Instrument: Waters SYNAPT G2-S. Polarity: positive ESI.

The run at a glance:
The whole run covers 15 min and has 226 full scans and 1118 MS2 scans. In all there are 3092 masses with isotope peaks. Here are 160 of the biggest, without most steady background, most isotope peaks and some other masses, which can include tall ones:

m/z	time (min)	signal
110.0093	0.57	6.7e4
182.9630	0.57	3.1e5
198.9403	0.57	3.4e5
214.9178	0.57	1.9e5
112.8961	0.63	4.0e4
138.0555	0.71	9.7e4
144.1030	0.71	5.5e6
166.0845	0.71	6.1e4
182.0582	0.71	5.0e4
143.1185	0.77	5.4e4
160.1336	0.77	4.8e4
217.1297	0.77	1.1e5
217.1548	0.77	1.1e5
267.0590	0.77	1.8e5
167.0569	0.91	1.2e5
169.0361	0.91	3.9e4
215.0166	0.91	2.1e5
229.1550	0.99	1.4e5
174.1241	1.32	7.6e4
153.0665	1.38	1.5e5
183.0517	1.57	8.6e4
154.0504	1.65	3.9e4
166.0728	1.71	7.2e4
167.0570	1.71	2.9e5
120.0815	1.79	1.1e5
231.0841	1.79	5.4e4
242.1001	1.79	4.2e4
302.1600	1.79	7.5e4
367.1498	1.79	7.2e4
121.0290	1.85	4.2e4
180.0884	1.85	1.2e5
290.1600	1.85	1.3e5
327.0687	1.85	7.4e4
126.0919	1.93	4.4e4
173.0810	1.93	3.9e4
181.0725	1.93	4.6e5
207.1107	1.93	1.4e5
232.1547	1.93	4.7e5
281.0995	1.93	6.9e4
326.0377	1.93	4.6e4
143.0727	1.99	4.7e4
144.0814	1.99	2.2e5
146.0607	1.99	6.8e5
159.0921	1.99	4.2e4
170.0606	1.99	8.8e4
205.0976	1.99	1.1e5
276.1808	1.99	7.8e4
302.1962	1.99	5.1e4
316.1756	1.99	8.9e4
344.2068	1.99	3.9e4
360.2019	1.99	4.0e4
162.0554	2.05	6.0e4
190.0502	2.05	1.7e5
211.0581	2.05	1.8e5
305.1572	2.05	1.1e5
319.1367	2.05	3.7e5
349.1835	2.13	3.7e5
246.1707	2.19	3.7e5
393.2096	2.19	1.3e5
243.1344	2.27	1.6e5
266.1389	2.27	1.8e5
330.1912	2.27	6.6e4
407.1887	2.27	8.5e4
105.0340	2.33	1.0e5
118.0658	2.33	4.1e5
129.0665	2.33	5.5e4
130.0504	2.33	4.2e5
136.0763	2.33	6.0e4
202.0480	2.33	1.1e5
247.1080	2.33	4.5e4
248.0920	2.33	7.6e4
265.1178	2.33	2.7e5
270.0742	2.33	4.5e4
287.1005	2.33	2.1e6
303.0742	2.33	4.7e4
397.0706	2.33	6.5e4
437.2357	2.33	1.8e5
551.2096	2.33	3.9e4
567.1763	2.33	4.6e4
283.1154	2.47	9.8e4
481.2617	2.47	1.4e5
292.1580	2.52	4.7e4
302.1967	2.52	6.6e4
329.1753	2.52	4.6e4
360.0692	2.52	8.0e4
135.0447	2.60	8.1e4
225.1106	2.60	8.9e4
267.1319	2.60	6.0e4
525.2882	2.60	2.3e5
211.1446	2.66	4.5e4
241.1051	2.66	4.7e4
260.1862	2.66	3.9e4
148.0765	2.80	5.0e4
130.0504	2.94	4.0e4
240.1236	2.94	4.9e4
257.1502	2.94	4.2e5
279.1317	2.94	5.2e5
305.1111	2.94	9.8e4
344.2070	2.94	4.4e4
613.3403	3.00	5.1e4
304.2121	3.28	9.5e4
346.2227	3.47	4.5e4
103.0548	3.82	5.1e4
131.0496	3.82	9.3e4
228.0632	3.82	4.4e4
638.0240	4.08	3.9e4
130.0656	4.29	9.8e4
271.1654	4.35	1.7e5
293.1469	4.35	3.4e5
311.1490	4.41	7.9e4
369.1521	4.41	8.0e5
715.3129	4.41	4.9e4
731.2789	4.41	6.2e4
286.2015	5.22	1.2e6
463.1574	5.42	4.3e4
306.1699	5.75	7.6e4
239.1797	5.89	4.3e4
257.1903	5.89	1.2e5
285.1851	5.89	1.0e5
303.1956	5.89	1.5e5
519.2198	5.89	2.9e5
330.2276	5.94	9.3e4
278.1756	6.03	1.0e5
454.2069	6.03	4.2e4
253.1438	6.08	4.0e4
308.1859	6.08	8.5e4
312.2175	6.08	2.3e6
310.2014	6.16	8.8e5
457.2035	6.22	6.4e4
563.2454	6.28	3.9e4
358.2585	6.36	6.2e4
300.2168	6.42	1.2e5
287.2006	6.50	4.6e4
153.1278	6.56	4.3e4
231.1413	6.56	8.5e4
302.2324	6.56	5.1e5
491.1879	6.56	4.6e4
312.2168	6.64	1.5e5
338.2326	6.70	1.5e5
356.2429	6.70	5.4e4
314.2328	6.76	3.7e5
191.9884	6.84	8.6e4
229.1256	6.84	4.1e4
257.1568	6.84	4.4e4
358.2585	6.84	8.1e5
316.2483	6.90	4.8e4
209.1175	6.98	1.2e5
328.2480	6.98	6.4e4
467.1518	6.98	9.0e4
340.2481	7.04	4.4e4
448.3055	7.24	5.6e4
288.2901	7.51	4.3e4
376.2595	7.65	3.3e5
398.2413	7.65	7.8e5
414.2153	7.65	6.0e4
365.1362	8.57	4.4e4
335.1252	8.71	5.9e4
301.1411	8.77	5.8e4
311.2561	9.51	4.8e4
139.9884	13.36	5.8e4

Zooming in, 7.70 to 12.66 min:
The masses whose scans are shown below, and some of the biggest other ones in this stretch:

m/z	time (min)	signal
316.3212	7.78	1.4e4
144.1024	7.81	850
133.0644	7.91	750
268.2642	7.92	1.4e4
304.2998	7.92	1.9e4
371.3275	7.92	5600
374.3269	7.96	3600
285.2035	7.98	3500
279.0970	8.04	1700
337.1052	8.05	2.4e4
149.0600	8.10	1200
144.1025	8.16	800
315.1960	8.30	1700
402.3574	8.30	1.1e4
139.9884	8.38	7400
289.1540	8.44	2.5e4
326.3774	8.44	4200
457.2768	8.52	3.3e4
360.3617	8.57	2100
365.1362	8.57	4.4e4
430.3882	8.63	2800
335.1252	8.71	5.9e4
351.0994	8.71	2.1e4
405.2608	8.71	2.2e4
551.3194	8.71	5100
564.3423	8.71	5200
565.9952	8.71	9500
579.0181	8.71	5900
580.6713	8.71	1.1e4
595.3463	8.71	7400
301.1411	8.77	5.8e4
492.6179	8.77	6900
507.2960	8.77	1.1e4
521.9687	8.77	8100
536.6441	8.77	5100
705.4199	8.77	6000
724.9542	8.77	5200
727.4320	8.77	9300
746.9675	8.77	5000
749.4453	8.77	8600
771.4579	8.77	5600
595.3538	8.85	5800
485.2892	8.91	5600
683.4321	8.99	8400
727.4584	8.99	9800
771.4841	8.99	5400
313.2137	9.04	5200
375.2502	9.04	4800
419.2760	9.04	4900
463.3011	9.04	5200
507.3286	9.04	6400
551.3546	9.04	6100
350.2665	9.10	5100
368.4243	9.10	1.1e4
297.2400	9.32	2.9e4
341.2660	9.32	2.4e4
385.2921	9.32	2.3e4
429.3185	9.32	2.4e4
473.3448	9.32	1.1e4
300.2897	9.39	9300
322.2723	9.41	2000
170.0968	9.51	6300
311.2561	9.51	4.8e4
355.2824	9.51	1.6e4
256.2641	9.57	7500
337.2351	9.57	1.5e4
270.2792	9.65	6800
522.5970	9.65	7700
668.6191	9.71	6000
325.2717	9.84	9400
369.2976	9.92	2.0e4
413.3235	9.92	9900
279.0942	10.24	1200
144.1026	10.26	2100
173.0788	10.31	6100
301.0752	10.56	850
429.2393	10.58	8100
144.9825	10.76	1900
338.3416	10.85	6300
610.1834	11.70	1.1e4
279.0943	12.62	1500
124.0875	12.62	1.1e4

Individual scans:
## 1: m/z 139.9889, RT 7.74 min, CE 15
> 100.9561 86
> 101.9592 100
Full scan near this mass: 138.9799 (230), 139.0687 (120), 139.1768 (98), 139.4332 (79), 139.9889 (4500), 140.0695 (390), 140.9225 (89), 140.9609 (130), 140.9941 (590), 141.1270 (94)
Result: Reads as inorganic or metal-containing ion.

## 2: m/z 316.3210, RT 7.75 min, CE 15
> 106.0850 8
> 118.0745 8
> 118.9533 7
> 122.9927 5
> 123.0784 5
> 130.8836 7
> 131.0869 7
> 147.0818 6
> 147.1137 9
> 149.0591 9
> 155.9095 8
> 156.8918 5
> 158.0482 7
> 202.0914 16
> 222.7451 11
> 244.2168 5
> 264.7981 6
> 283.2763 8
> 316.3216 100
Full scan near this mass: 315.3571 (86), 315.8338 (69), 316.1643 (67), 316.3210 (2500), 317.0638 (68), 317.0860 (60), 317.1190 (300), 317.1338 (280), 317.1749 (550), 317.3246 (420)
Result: Ion formula probably C19H42NO2+. This scan alone may not settle the call.

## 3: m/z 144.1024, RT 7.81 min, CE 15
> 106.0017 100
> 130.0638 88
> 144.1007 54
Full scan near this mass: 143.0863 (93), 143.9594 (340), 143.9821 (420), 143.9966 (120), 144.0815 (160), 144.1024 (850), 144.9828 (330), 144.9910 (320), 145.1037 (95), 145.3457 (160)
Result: The ion is C7H14NO2+. This scan alone may not settle the call. Much of the strong signal is not assigned to this ion. The spectrum may be mixed.

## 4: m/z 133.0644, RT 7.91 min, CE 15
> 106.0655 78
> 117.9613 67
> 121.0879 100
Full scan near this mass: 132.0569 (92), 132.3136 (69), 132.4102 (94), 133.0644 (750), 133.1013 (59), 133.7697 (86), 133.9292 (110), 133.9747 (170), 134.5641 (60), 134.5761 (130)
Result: Ion formula probably C9H9O+. Possibly formed in the source. Much of the strong signal is not assigned to this ion. The spectrum may be mixed.

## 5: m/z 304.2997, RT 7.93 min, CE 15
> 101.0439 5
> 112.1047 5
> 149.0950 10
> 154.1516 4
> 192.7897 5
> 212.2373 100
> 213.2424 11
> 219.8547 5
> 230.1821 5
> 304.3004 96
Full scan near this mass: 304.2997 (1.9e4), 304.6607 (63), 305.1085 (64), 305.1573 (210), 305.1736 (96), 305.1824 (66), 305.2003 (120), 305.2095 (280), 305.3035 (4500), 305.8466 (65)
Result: Tentatively Benzododecinium, CCCCCCCCCCCC[N+](C)(C)Cc1ccccc1 or a related isomer (C21H38N, [M]+). Class: Benzene and substituted derivatives.
Peak formulas, by exact mass: 212.2373 C14H30N+ (C7H8 lost); 304.3004 C21H38N+ (precursor)

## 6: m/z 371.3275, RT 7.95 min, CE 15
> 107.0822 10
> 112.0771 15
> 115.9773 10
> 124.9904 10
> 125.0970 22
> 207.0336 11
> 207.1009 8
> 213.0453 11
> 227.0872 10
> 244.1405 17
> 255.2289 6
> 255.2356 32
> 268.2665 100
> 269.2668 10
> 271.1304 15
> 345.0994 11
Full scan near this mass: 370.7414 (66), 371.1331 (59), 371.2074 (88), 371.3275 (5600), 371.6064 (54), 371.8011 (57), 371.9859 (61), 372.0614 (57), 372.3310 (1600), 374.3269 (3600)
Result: Ion formula probably C21H43N2O3+. This scan alone may not settle the call. Much of the strong signal is not assigned to this ion.

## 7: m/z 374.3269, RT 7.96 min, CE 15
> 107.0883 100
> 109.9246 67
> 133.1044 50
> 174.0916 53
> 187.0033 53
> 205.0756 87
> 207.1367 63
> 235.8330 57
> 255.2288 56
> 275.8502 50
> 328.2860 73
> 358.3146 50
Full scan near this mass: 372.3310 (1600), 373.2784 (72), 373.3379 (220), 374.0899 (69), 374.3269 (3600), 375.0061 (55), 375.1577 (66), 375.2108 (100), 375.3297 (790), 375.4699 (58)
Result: Ion formula probably C21H44NO4+. This scan alone may not settle the call. Much of the strong signal is not assigned to this ion.

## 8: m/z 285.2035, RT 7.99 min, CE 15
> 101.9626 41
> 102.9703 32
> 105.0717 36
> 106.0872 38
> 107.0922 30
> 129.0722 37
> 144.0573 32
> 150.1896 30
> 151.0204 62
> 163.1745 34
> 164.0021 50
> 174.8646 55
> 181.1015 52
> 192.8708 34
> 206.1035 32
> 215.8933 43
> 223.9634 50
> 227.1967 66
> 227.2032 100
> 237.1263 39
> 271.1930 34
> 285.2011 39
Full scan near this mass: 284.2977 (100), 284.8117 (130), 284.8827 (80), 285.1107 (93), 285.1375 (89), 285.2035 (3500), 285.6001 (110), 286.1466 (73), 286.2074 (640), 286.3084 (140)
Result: Fragments with one fitting formula: 106.0872 C4H12NO2+.

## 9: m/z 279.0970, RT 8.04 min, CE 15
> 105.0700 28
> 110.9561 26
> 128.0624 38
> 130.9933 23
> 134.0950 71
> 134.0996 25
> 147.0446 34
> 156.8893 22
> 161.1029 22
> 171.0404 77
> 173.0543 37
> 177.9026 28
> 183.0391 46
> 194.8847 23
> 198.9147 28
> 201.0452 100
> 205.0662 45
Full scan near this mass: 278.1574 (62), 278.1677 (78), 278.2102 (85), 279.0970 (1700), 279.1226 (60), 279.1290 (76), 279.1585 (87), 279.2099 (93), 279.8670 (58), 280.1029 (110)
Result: Fragments with one fitting formula: 173.0543 C6H9N2O4+, 105.0700 C8H9+.

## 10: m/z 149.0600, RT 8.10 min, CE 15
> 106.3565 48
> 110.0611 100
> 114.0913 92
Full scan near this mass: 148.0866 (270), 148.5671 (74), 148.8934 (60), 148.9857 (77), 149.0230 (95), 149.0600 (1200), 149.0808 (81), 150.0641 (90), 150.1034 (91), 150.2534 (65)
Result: Ion formula probably C9H9O2+. Another ion of the same compound would help confirm this. Much of the strong signal is not assigned to this ion. The spectrum may be mixed.

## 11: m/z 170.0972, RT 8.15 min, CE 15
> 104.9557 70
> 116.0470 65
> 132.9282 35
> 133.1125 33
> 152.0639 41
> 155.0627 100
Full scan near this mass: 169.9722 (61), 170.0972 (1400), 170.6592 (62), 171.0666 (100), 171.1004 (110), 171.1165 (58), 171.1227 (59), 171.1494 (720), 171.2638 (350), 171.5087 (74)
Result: Ion formula probably C12H12N+. This scan alone may not settle the call. Much of the strong signal is not assigned to this ion.

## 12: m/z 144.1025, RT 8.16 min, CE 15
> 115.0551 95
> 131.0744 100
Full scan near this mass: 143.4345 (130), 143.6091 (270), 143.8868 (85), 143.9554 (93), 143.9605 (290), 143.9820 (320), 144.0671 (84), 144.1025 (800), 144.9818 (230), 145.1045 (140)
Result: Ion formula probably C7H14NO2+. This scan alone may not settle the call. Much of the strong signal is not assigned to this ion. The spectrum may be mixed.

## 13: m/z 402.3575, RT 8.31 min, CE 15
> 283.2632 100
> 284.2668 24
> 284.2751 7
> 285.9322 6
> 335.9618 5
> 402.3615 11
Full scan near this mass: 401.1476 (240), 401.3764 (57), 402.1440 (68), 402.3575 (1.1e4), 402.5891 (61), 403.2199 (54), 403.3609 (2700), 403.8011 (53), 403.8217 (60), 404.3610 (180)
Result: Ion formula probably C23H48NO4+.
Peak formulas, by exact mass: 283.2632 C18H35O2+; 402.3615 C23H48NO4+ (precursor)

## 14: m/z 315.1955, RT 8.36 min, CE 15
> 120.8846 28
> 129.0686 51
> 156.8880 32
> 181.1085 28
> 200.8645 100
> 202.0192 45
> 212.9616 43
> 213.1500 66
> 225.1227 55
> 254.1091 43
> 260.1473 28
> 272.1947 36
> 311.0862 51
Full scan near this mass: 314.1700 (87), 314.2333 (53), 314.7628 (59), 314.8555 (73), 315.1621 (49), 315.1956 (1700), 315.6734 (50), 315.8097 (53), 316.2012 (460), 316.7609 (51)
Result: The ion is C20H27O3+. This scan alone may not settle the call. Much of the strong signal is not assigned to this ion.

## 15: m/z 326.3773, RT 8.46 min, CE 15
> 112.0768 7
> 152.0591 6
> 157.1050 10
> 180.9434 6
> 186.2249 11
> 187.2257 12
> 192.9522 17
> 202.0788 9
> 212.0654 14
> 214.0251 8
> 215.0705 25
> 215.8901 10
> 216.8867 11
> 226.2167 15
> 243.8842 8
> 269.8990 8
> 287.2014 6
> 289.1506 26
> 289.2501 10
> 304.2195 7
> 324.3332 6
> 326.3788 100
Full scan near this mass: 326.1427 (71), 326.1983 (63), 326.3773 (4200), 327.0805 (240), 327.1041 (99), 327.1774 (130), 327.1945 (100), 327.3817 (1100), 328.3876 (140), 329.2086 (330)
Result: Ion formula probably C22H48N+. This scan alone may not settle the call. Much of the strong signal is not assigned to this ion.

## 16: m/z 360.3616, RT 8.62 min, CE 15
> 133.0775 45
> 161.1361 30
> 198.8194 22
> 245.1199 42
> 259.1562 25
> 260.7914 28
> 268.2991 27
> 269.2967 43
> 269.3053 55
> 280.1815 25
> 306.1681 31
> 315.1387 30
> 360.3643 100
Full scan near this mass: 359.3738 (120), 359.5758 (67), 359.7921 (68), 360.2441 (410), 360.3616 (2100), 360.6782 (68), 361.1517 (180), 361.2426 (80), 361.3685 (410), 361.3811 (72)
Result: Ion formula probably C25H46N+.

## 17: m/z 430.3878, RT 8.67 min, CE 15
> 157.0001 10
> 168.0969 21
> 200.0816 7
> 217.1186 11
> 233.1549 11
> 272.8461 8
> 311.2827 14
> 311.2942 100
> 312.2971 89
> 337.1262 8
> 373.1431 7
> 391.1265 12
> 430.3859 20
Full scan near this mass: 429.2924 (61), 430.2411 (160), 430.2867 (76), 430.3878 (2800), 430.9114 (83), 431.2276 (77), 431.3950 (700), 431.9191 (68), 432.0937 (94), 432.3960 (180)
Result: The ion is C25H52NO4+. This scan alone may not settle the call.

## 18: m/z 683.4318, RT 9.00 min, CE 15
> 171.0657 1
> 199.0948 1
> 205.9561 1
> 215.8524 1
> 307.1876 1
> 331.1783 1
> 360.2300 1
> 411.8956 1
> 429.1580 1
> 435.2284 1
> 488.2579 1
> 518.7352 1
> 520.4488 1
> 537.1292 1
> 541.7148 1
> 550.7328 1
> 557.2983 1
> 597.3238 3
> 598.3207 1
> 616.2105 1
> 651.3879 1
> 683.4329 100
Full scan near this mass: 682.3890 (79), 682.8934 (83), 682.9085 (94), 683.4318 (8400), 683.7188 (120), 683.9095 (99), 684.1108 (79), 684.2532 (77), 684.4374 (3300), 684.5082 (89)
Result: Ion formula probably C37H63O11+. This scan alone may not settle the call.

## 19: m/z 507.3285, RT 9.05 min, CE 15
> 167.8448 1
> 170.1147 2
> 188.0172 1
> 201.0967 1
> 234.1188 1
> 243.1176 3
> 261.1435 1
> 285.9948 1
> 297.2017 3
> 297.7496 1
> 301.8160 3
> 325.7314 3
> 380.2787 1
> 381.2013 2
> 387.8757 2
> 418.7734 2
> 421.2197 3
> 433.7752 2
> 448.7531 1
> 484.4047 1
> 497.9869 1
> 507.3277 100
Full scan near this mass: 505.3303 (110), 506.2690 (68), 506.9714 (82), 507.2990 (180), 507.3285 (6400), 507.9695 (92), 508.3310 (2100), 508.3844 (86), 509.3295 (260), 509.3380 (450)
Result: Ion formula probably C29H47O7+. This scan alone may not settle the call.

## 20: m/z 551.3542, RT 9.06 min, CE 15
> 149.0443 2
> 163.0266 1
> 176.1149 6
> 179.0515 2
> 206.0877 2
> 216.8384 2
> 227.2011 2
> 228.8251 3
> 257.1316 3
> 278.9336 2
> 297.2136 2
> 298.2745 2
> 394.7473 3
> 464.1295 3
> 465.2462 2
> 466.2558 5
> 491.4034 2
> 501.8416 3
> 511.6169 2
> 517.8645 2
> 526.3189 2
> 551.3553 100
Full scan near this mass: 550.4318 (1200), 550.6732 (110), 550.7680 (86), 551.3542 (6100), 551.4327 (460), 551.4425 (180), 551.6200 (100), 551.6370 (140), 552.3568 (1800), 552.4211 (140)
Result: The ion is C29H52NaO8+. This scan alone may not settle the call.

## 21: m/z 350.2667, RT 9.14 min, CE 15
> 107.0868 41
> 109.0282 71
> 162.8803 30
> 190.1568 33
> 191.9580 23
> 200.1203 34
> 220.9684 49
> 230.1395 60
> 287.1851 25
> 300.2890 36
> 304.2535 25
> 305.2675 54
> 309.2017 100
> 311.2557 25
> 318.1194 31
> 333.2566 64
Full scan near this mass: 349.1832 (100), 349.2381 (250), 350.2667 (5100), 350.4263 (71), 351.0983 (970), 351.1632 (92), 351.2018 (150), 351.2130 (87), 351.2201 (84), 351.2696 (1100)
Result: Ion formula probably C19H37NNaO3+. Another ion of the same compound would help confirm this. Much of the strong signal is not assigned to this ion.

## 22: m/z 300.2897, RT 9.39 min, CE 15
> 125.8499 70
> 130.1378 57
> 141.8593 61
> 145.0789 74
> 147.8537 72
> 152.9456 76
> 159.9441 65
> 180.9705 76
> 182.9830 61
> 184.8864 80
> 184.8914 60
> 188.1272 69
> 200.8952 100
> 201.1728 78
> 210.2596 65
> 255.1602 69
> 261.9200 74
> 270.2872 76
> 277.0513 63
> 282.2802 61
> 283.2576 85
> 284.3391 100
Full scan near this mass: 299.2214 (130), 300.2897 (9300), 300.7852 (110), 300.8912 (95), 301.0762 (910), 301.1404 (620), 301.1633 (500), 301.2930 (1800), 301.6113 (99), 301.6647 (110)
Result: Ion formula probably C18H38NO2+. Much of the strong signal is not assigned to this ion.

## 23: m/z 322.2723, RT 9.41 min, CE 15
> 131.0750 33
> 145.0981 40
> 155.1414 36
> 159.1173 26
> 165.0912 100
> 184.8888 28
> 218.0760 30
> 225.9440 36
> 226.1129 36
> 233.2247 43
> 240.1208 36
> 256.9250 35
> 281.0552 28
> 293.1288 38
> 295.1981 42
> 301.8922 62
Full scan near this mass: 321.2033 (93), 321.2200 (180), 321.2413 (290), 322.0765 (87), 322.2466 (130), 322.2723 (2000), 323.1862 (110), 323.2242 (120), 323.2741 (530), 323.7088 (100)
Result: Ion formula probably C18H37NNaO2+. Another ion of the same compound would help confirm this. Much of the strong signal is not assigned to this ion.

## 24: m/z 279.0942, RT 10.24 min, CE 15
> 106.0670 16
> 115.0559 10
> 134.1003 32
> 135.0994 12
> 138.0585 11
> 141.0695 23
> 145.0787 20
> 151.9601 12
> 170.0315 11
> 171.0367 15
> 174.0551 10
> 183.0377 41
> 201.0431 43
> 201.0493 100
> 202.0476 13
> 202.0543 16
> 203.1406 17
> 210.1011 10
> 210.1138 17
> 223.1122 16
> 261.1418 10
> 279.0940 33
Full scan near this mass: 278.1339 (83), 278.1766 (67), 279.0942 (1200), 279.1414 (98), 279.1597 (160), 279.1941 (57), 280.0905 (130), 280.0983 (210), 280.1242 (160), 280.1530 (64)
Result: Ion formula probably C18H16OP+. Much of the strong signal is not assigned to this ion.

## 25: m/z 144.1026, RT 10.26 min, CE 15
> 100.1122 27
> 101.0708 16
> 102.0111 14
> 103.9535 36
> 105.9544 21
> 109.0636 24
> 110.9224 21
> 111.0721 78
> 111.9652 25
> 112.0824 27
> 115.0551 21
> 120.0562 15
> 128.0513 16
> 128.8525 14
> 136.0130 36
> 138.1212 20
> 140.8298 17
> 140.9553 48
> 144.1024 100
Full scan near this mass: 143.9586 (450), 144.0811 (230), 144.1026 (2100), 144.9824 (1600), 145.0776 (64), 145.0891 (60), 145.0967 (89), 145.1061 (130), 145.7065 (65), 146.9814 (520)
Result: Ion formula probably C7H14NO2+. This scan alone may not settle the call. Much of the strong signal is not assigned to this ion.

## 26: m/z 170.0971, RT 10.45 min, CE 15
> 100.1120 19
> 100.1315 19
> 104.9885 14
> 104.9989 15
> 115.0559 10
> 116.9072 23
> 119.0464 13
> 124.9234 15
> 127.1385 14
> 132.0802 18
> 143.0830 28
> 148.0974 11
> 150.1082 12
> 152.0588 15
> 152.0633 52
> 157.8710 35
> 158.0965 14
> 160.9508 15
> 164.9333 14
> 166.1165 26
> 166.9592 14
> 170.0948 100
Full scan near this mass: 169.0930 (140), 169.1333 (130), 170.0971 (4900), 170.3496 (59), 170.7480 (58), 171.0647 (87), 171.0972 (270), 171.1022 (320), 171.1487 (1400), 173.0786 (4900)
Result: Unassigned.

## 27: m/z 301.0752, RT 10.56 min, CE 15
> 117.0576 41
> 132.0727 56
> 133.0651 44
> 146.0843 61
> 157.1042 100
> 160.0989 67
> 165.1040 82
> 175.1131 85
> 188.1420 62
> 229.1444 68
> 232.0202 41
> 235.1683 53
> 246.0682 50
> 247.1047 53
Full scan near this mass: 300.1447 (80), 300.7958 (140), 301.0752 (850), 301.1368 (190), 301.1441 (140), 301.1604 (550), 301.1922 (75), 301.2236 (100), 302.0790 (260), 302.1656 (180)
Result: The ion is C18H15NaOP+. Another ion of the same compound would help confirm this. Much of the strong signal is not assigned to this ion. The spectrum may be mixed.

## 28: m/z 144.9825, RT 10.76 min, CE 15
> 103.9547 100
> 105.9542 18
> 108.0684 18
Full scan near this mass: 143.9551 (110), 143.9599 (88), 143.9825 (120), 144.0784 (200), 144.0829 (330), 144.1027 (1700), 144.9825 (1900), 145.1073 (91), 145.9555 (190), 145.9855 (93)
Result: Ion formula probably C5H2N2NaS+. This scan alone may not settle the call. Much of the strong signal is not assigned to this ion.

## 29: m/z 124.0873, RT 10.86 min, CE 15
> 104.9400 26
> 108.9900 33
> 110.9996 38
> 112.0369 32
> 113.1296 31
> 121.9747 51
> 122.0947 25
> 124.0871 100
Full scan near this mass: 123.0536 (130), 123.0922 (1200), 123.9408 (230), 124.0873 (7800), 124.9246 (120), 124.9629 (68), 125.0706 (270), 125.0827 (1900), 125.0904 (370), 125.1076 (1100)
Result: The ion is C6H10N3+. This scan alone may not settle the call. Much of the strong signal is not assigned to this ion.

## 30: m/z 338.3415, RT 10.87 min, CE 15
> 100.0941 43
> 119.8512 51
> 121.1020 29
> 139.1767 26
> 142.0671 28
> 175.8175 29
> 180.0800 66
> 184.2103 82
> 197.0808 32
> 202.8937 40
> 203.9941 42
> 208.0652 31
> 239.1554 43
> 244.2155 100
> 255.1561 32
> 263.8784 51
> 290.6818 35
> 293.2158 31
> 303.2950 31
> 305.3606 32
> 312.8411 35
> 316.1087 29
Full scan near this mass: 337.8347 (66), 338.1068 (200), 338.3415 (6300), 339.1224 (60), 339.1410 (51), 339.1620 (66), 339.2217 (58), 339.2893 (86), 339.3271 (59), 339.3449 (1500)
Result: Ion formula probably C22H44NO+. This scan alone may not settle the call. Much of the strong signal is not assigned to this ion.

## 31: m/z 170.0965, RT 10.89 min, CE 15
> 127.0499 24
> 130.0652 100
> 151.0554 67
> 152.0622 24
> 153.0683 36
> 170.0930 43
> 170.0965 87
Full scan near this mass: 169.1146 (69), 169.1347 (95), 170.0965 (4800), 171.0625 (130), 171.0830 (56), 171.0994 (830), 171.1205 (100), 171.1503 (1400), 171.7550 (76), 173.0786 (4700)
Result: The ion is C12H12N+.

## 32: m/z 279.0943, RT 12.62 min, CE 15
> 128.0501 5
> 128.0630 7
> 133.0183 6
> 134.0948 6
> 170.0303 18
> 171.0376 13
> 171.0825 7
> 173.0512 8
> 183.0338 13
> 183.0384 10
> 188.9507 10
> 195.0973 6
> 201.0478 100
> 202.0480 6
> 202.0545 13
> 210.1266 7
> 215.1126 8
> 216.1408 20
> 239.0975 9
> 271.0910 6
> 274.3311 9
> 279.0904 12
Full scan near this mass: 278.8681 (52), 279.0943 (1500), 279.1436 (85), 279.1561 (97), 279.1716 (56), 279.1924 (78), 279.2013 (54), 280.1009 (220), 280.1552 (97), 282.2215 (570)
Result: C18H15OP, seen as [M+H]+; assigned to Triphenylphosphine oxide, O=P(c1ccccc1)(c1ccccc1)c1ccccc1. Class: Benzene and substituted derivatives.
Peak formulas, by exact mass: 201.0478 C12H10OP+ (piece *P(=O)(c1ccccc1)c1ccccc1); 279.0904 C18H16OP+ (precursor)
Candidates for C18H15OP [M+H]+, with the chance of each: Triphenylphosphine oxide, O=P(c1ccccc1)(c1ccccc1)c1ccccc1: 95%; not listed: 5%

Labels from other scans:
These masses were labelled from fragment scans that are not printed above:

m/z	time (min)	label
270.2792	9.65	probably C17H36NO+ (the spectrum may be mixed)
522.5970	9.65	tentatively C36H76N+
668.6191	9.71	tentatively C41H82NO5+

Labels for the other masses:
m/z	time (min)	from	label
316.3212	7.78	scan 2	tentatively C19H42NO2+
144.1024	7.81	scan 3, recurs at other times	probably C7H14NO2+ (the spectrum may be mixed) (perhaps background, or a peak's tail)
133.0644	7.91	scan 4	tentatively C9H9O+ (the spectrum may be mixed)
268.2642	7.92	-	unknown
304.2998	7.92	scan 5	tentatively Benzododecinium or an isomer, C21H38N [M]+, usually a lab contaminant
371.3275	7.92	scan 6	tentatively C21H43N2O3+ (the spectrum may be mixed)
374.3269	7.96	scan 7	tentatively C21H44NO4+ (the spectrum may be mixed)
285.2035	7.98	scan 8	unknown
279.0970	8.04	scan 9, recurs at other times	unknown (perhaps background, or a peak's tail)
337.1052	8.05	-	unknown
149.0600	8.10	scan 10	tentatively C9H9O2+ (the spectrum may be mixed)
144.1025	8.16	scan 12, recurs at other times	tentatively C7H14NO2+ (the spectrum may be mixed) (perhaps background, or a peak's tail)
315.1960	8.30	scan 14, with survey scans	probably an isotope peak of 313.1988, and not the ion that its scan alone suggests
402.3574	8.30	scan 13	tentatively C23H48NO4+
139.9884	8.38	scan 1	probably an inorganic or metal-containing ion
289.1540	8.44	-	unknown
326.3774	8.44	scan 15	tentatively C22H48N+ (the spectrum may be mixed)
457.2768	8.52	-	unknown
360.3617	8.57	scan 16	tentatively C25H46N+
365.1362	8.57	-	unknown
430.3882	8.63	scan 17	probably C25H52NO4+
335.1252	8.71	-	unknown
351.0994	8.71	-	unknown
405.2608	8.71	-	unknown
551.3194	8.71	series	likely a PEG-type polymer or detergent, one of a series 44.026 Da apart in neutral mass
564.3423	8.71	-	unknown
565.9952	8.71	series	likely a PEG-type polymer or detergent, one of a series 44.026 Da apart in neutral mass
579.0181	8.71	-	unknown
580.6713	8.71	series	likely a PEG-type polymer or detergent, one of a series 44.026 Da apart in neutral mass
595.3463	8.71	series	likely a PEG-type polymer or detergent, one of a series 44.026 Da apart in neutral mass
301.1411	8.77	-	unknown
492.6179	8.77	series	likely a PEG-type polymer or detergent, one of a series 44.026 Da apart in neutral mass
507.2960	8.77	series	likely a PEG-type polymer or detergent, one of a series 44.026 Da apart in neutral mass
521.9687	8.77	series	likely a PEG-type polymer or detergent, one of a series 44.026 Da apart in neutral mass
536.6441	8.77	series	likely a PEG-type polymer or detergent, one of a series 44.026 Da apart in neutral mass
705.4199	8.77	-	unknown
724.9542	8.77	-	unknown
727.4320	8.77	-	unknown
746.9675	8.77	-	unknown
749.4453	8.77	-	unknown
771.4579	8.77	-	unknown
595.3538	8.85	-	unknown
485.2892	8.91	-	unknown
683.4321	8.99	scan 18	tentatively C37H63O11+
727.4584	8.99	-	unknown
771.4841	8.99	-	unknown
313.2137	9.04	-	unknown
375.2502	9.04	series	likely a PEG-type polymer or detergent, one of a series 44.026 Da apart in neutral mass
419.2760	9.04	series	likely a PEG-type polymer or detergent, one of a series 44.026 Da apart in neutral mass
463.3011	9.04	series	likely a PEG-type polymer or detergent, one of a series 44.026 Da apart in neutral mass
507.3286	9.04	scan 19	tentatively C29H47O7+, in a PEG-type series, so probably a contaminant
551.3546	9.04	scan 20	probably C29H52NaO8+, in a PEG-type series, so probably a contaminant
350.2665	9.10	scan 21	tentatively C19H37NNaO3+ (the spectrum may be mixed)
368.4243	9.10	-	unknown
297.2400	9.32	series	likely a PEG-type polymer or detergent, one of a series 44.026 Da apart in neutral mass
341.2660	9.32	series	likely a PEG-type polymer or detergent, one of a series 44.026 Da apart in neutral mass
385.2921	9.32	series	likely a PEG-type polymer or detergent, one of a series 44.026 Da apart in neutral mass
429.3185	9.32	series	likely a PEG-type polymer or detergent, one of a series 44.026 Da apart in neutral mass
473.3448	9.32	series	likely a PEG-type polymer or detergent, one of a series 44.026 Da apart in neutral mass
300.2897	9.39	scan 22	tentatively C18H38NO2+ (the spectrum may be mixed)
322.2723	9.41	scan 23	tentatively C18H37NNaO2+ (the spectrum may be mixed)
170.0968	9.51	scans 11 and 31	tentatively C12H12N+ (the spectrum may be mixed)
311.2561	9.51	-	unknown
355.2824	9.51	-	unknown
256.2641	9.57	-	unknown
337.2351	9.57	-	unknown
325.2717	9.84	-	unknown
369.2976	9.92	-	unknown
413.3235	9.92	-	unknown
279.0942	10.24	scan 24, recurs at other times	tentatively C18H16OP+ (the spectrum may be mixed) (perhaps background, or a peak's tail)
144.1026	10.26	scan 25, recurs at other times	tentatively C7H14NO2+ (the spectrum may be mixed) (perhaps background, or a peak's tail)
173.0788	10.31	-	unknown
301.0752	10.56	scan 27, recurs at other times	probably C18H15NaOP+ (the spectrum may be mixed) (perhaps background, or a peak's tail)
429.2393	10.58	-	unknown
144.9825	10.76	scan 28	tentatively C5H2N2NaS+ (the spectrum may be mixed)
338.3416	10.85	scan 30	tentatively C22H44NO+ (the spectrum may be mixed)
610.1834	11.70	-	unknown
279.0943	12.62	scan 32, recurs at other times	Triphenylphosphine oxide, C18H15OP [M+H]+, usually a lab contaminant (perhaps background, or a peak's tail)
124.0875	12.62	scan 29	probably C6H10N3+ (the spectrum may be mixed)